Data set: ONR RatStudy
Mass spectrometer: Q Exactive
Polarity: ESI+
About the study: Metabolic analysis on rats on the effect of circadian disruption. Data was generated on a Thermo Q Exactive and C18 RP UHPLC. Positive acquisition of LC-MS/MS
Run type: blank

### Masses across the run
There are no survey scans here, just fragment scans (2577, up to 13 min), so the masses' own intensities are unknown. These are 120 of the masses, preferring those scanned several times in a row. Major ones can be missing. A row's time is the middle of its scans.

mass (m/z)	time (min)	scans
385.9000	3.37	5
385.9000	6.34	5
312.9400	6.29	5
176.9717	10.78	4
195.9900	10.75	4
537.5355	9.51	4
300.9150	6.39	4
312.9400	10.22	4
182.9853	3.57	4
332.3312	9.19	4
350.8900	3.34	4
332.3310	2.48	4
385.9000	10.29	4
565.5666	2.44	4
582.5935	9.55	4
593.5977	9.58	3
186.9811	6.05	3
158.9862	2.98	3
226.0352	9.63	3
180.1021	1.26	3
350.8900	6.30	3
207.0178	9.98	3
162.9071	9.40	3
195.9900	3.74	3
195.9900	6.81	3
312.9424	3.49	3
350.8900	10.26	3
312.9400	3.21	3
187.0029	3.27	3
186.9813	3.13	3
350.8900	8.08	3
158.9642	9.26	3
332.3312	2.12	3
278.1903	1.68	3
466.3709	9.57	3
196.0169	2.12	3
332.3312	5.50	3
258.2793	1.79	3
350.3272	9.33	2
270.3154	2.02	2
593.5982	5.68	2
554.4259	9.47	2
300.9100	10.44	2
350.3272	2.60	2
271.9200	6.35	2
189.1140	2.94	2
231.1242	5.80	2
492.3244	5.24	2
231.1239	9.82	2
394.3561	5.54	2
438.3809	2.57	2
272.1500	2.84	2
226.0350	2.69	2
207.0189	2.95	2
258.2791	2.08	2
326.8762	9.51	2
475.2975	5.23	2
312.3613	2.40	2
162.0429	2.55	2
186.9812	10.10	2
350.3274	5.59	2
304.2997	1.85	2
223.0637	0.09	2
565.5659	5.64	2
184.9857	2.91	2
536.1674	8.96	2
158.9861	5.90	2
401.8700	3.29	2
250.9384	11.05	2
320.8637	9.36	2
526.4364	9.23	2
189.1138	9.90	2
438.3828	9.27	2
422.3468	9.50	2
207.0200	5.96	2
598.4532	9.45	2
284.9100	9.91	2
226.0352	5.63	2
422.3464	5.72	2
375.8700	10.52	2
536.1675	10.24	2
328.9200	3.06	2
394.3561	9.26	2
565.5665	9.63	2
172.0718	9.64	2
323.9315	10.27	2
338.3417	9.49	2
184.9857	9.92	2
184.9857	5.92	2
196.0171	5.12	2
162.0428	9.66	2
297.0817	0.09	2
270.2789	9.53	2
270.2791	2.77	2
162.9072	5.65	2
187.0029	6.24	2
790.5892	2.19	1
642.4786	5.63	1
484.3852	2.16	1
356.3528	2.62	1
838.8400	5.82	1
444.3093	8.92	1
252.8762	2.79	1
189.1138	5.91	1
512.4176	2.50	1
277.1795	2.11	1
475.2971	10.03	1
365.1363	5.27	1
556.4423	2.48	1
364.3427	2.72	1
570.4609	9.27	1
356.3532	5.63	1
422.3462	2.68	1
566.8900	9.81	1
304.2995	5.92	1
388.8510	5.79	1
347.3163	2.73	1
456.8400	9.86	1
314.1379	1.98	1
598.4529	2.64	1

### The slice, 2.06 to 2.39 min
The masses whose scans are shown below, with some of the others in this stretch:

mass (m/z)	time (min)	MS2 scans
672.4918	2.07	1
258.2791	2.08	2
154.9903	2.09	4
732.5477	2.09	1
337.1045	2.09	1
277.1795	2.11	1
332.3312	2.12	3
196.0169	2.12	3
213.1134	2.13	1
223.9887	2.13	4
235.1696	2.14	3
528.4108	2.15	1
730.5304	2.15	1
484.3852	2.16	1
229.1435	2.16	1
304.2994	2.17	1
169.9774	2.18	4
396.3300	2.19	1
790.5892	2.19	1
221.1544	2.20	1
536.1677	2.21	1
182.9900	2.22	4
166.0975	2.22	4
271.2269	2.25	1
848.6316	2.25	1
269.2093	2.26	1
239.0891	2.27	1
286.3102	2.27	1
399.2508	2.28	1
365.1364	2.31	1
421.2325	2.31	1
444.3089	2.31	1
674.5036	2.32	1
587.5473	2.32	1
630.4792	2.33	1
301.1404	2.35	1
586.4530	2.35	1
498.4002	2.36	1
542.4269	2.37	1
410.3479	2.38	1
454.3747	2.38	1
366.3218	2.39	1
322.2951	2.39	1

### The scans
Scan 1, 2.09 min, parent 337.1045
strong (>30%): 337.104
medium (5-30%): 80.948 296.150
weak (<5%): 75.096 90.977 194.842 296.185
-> Best ion formula, uncertain: C18H18NaO5+. This scan alone may not settle the call.

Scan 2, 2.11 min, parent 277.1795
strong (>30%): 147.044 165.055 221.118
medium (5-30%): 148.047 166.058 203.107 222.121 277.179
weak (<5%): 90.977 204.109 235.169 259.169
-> [M+H]+ of C17H24O3; a weak lead is 3,5-Di-tert-butyl-4-hydroxycinnamic acid, (E)-, CC(C)(C)c1cc(C=CC(=O)O)cc(C(C)(C)C)c1O or something close to it. (p = 0.52).
Structure candidates for C17H24O3 [M+H]+, most likely first:
  3,5-Di-tert-butyl-4-hydroxycinnamic acid, (E)-, CC(C)(C)c1cc(C=CC(=O)O)cc(C(C)(C)C)c1O, p=0.40
  6,8-ditert-butyl-2-hydroxy-2,3-dihydrochromen-4-one, CC(C)(C)c1cc2c(c(C(C)(C)C)c1)OC(O)CC2=O, p=0.04
  other, p=0.56
Fragment ions:
  147.044 = C9H7O2+ (C8H18O lost)
  165.055 = C9H9O3+ (C8H16 lost)
  203.107 = C13H15O2+ (C4H10O lost)
  221.118 = C13H17O3+ (C4H8 lost)
  235.169 = C15H23O2+ (C2H2O lost)
  277.179 = precursor

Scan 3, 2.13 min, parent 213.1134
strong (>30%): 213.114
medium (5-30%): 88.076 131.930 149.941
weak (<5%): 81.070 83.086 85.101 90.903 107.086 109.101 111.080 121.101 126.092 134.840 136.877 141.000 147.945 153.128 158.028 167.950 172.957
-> Likely inorganic or metal-containing ion. (p = 0.80)

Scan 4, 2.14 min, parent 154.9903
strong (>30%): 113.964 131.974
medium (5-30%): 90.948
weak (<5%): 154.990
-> Likely inorganic or metal-containing ion. (p = 0.80)

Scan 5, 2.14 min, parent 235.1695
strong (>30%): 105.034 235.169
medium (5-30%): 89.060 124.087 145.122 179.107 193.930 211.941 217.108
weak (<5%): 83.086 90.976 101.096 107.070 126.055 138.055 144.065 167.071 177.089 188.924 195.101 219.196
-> Ion C15H23O2+, likely [M+H]+ of C15H22O2; structure open. (p = 0.75).
Structure candidates for C15H22O2 [M+H]+, most likely first:
  3,5-Ditert-butyl-4-hydroxybenzaldehyde, CC(C)(C)c1cc(C=O)cc(C(C)(C)C)c1O, p=0.09
  3,5-Di-tert-butylsalicylaldehyde, CC(C)(C)c1cc(C=O)c(O)c(C(C)(C)C)c1, p=0.04
  other, p=0.87
Fragment ions:
  83.086 = C6H11+ (C9H12O2 lost)
  101.096 = C6H13O+ (C9H10O lost)
  105.034 = C7H5O+ (C8H18O lost)
  145.122 = C8H17O2+ (C7H6 lost)
  179.107 = C11H15O2+ (C4H8 lost)
  235.169 = precursor

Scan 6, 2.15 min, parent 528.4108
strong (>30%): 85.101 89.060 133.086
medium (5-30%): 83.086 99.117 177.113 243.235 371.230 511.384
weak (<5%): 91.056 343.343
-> [M+NH4]+ of C26H54O9; a weak lead is CCCCCCCCCCOCCOCCOCCOCCOCCOCCOCCOCCO or something close to it. (p = 0.68).
Fragment ions:
  83.086 = C6H11+
  85.101 = C6H13+
  89.060 = C4H9O2+
  99.117 = C7H15+
  133.086 = C6H13O3+
  177.113 = C8H17O4+
  371.230 = C16H35O9+ (C10H23N lost)
  511.384 = C26H55O9+ (NH3 lost)

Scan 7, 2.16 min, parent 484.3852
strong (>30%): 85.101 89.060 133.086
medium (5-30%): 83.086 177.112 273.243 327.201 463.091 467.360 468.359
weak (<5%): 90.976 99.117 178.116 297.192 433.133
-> [M+NH4]+ of C24H50O8; a weak lead is CCCCCCCCCCOCCOCCOCCOCCOCCOCCOCCO or something close to it. (p = 0.64).
Fragment ions:
  83.086 = C6H11+
  85.101 = C6H13+
  89.060 = C4H9O2+
  133.086 = C6H13O3+
  177.112 = C8H17O4+
  327.201 = C14H31O8+ (C10H23N lost)
  467.360 = C24H51O8+ (NH3 lost)

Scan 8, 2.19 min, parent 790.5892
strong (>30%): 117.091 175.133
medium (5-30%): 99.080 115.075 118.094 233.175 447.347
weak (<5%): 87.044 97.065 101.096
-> [M+NH4]+ of C39H80O14; a weak lead is CC(O)COC(C)COC(C)COC(C)COC(C)COC(C)COC(C)COC(C)COC(C)COC(C)COC(C)COC(C)COC(C)CO or something close to it. (p = 0.52).
Structure candidates for C39H80O14 [M+NH4]+, most likely first:
  CC(O)COC(C)COC(C)COC(C)COC(C)COC(C)COC(C)COC(C)COC(C)COC(C)COC(C)COC(C)COC(C)CO, p=0.44
  other, p=0.56
Fragment ions:
  99.080 = C6H11O+
  101.096 = C6H13O+
  115.075 = C6H11O2+
  117.091 = C6H13O2+
  175.133 = C9H19O3+
  233.175 = C12H25O4+

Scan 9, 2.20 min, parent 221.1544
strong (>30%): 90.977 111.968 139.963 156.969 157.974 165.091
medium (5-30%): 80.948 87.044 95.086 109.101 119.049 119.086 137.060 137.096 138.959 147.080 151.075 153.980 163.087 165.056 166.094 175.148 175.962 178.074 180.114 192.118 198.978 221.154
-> Ion C14H21O2+, likely [M+H]+ of C14H20O2; structure open.

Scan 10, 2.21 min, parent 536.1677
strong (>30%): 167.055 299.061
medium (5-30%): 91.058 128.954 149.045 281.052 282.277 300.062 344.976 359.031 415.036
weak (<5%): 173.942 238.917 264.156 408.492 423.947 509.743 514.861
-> Likely siloxane background ion. (p = 0.95)

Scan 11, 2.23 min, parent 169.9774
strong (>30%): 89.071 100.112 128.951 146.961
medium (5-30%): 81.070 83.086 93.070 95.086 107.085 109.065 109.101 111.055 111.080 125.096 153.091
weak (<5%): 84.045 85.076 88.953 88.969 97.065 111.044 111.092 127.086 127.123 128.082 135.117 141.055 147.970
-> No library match. Formula: undetermined.

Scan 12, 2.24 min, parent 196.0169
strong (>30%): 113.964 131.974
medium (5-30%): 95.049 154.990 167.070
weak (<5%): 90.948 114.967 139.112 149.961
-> Likely iron adduct ion: FeC6H10N3O+. (p = 0.83)

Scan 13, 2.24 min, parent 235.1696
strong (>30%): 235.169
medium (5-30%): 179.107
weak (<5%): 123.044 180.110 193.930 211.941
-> Likely 3,5-Ditert-butyl-4-hydroxybenzaldehyde, CC(C)(C)c1cc(C=O)cc(C(C)(C)C)c1O (C15H22O2, [M+H]+). (p = 0.74).
Structure candidates for C15H22O2 [M+H]+, most likely first:
  3,5-Ditert-butyl-4-hydroxybenzaldehyde, CC(C)(C)c1cc(C=O)cc(C(C)(C)C)c1O, p=0.74
  3,5-Di-tert-butylsalicylaldehyde, CC(C)(C)c1cc(C=O)c(O)c(C(C)(C)C)c1, p=0.05
  other, p=0.21
Fragment ions:
  123.044 = C7H7O2+ (C8H16 lost)
  179.107 = C11H15O2+ (*c1cc(C=O)cc(C(C)(C)C)c1O)
  235.169 = precursor

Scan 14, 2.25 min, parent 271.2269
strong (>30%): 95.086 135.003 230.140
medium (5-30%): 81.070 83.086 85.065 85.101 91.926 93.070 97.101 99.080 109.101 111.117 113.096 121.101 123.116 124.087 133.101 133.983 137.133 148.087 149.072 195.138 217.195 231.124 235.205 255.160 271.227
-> Best ion formula, uncertain: C16H31O3+. (p = 0.82).
Fragment ions:
  81.070 = C6H9+ (C10H22O3 lost)
  83.086 = C6H11+ (C10H20O3 lost)
  85.065 = C5H9O+ (C11H22O2 lost)
  85.101 = C6H13+ (C10H18O3 lost)
  93.070 = C7H9+
  95.086 = C7H11+ (C9H20O3 lost)
  97.101 = C7H13+ (C9H18O3 lost)
  99.080 = C6H11O+ (C10H20O2 lost)
  109.101 = C8H13+ (C8H18O3 lost)
  111.117 = C8H15+ (C8H16O3 lost)
  113.096 = C7H13O+ (C9H18O2 lost)
  121.101 = C9H13+
  123.116 = C9H15+ (C7H16O3 lost)
  133.101 = C10H13+
  137.133 = C10H17+ (C6H14O3 lost)
  217.195 = C16H25+ (3 H2O lost)
  235.205 = C16H27O+ (2 H2O lost)
  271.227 = precursor

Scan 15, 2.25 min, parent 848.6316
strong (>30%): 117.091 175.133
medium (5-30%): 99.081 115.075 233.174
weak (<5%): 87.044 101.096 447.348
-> [M+NH4]+ of C42H86O15; a weak lead is CC(O)COC(C)COC(C)COC(C)COC(C)COC(C)COC(C)COC(C)COC(C)COC(C)COC(C)COC(C)COC(C)COC(C)CO or something close to it. (p = 0.53). Class: Organooxygen compounds.
Structure candidates for C42H86O15 [M+NH4]+, most likely first:
  CC(O)COC(C)COC(C)COC(C)COC(C)COC(C)COC(C)COC(C)COC(C)COC(C)COC(C)COC(C)COC(C)COC(C)CO, p=0.46
  other, p=0.54
Fragment ions:
  99.081 = C6H11O+
  115.075 = C6H11O2+
  117.091 = C6H13O2+
  175.133 = C9H19O3+
  233.174 = C12H25O4+

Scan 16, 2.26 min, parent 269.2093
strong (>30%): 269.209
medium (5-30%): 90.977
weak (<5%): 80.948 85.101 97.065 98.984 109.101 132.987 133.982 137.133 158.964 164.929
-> Likely inorganic or metal-containing ion. (p = 0.80)

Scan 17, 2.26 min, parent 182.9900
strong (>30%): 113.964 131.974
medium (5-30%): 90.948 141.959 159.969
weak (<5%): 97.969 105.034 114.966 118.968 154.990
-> Likely inorganic or metal-containing ion. (p = 0.80)

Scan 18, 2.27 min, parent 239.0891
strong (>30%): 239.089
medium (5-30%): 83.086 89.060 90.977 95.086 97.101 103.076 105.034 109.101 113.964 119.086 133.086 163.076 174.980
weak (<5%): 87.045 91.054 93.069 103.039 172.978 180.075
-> Best ion formula, uncertain: C10H16NaO5+. Another ion of the same compound would help confirm this. (p = 0.76).
Fragment ions:
  83.086 = C6H11+ (C4H5NaO5 lost)
  87.045 = C4H7O2+ (C6H9NaO3 lost)
  89.060 = C4H9O2+ (C6H7NaO3 lost)
  91.054 = C7H7+
  93.069 = C7H9+ (C3H7NaO5 lost)
  95.086 = C7H11+ (C3H5NaO5 lost)
  97.101 = C7H13+ (C3H3NaO5 lost)
  103.039 = C4H7O3+ (C6H9NaO2 lost)
  103.076 = C5H11O2+ (C5H5NaO3 lost)
  105.034 = C7H5O+
  109.101 = C8H13+ (C2H3NaO5 lost)
  119.086 = C9H11+
  133.086 = C6H13O3+ (C4H3NaO2 lost)
  163.076 = C10H11O2+
  239.089 = precursor

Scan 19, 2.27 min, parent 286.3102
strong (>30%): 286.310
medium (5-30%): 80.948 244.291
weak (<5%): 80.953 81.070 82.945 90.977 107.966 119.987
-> Best ion formula, uncertain: C18H40NO+. This scan alone may not settle the call.

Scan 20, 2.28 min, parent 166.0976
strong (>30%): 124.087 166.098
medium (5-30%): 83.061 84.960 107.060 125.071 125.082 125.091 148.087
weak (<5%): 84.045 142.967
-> Ion C8H12N3O+, likely [M+H]+ of C8H11N3O; structure open. (p = 0.87).
Structure candidates for C8H11N3O [M+H]+, most likely first:
  N-(2,5-dimethylpyrimidin-4-yl)acetamide, CC(=O)Nc1nc(C)ncc1C (in silico), p=0.09
  CC(=O)Nc1cnc(C)nc1C (in silico), p=0.04
  CC(=O)Nc1nc(C)cnc1C (in silico), p=0.04
  other, p=0.83
Fragment ions:
  83.061 = C4H7N2+ (C4H5NO lost)
  84.045 = C4H6NO+ (C4H6N2 lost)
  107.060 = C6H7N2+ (C2H5NO lost)
  124.087 = C6H10N3+ (C2H2O lost)
  125.071 = C6H9N2O+ (C2H3N lost)
  148.087 = C8H10N3+ (H2O lost)
  166.098 = precursor

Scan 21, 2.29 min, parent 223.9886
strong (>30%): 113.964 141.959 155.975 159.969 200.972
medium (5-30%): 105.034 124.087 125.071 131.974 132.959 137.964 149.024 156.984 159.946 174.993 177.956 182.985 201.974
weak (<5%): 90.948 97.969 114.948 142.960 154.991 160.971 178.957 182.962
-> Likely inorganic or metal-containing ion. (p = 0.80)

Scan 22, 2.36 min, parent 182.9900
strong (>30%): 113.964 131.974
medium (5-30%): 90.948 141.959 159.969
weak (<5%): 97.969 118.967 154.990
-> Likely inorganic or metal-containing ion. (p = 0.80)

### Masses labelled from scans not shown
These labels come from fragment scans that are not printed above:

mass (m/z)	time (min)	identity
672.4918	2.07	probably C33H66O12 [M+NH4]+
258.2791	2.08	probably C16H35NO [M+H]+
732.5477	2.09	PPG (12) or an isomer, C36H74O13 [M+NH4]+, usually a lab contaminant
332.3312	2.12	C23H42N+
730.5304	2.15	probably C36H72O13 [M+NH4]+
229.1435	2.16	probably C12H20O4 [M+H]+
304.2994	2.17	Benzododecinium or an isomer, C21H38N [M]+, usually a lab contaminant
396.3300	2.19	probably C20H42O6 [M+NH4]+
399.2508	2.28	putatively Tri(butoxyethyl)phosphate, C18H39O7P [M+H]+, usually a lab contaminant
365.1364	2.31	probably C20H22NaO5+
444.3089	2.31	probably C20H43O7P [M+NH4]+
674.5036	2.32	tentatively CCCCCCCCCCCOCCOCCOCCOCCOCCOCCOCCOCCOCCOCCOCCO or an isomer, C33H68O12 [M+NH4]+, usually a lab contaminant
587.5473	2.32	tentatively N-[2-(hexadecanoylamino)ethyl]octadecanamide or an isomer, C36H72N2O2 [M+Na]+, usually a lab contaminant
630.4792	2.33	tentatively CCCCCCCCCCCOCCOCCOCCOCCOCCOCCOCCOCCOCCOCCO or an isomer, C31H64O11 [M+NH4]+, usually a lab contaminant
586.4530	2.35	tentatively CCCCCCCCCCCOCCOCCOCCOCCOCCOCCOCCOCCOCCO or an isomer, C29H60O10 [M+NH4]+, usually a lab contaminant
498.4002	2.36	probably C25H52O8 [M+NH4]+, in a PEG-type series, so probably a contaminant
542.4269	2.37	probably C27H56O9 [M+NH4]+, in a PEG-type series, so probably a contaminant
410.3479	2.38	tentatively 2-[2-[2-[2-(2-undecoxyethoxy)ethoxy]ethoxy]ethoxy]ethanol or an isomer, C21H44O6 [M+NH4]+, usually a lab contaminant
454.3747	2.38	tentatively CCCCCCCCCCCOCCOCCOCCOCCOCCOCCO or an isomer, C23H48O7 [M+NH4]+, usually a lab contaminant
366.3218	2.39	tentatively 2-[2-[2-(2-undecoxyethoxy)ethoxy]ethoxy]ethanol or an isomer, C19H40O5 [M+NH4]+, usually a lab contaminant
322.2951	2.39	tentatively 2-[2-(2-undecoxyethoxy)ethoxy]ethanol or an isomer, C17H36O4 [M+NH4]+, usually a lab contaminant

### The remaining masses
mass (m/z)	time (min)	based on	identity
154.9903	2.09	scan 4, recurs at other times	probably an inorganic or metal-containing ion (perhaps background, or a peak's tail)
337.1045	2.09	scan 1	tentatively C18H18NaO5+
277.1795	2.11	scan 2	tentatively 3,5-Di-tert-butyl-4-hydroxycinnamic acid, (E)- or an isomer, C17H24O3 [M+H]+, usually a lab contaminant
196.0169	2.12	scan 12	probably an iron adduct ion
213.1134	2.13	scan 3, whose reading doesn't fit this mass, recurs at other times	no label (perhaps background, or a peak's tail)
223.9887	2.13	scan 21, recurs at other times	probably an inorganic or metal-containing ion (perhaps background, or a peak's tail)
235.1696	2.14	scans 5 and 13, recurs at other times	likely 3,5-Ditert-butyl-4-hydroxybenzaldehyde, C15H22O2 [M+H]+, usually a lab contaminant (perhaps background, or a peak's tail)
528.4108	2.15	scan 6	tentatively CCCCCCCCCCOCCOCCOCCOCCOCCOCCOCCOCCO or an isomer, C26H54O9 [M+NH4]+, usually a lab contaminant
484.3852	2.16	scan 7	tentatively CCCCCCCCCCOCCOCCOCCOCCOCCOCCOCCO or an isomer, C24H50O8 [M+NH4]+, usually a lab contaminant
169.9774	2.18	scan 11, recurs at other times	no label (perhaps background, or a peak's tail)
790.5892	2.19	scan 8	tentatively CC(O)COC(C)COC(C)COC(C)COC(C)COC(C)COC(C)COC(C)COC(C)COC(C)COC(C)COC(C)COC(C)CO or an isomer, C39H80O14 [M+NH4]+, usually a lab contaminant
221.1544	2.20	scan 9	probably C14H20O2 [M+H]+
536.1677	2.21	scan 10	probably a siloxane background ion
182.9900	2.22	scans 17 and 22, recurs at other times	probably an inorganic or metal-containing ion (perhaps background, or a peak's tail)
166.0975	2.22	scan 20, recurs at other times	probably C8H11N3O [M+H]+ (perhaps background, or a peak's tail)
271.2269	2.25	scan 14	tentatively C16H31O3+
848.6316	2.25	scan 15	tentatively CC(O)COC(C)COC(C)COC(C)COC(C)COC(C)COC(C)COC(C)COC(C)COC(C)COC(C)COC(C)COC(C)COC(C)CO or an isomer, C42H86O15 [M+NH4]+, usually a lab contaminant
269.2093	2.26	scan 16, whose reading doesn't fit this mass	no label
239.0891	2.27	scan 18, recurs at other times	tentatively C10H16NaO5+ (perhaps background, or a peak's tail)
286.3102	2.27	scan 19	tentatively C18H40NO+
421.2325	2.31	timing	probably [M+Na]+ of the molecule that gives 399.2508 (putatively Tri(butoxyethyl)phosphate), usually a lab contaminant
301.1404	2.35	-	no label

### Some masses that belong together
- At 2.28 min, 2 masses probably come from one molecule, putatively Tri(butoxyethyl)phosphate (C18H39O7P), usually a lab contaminant: 399.2508 [M+H]+ and 421.2325 [M+Na]+.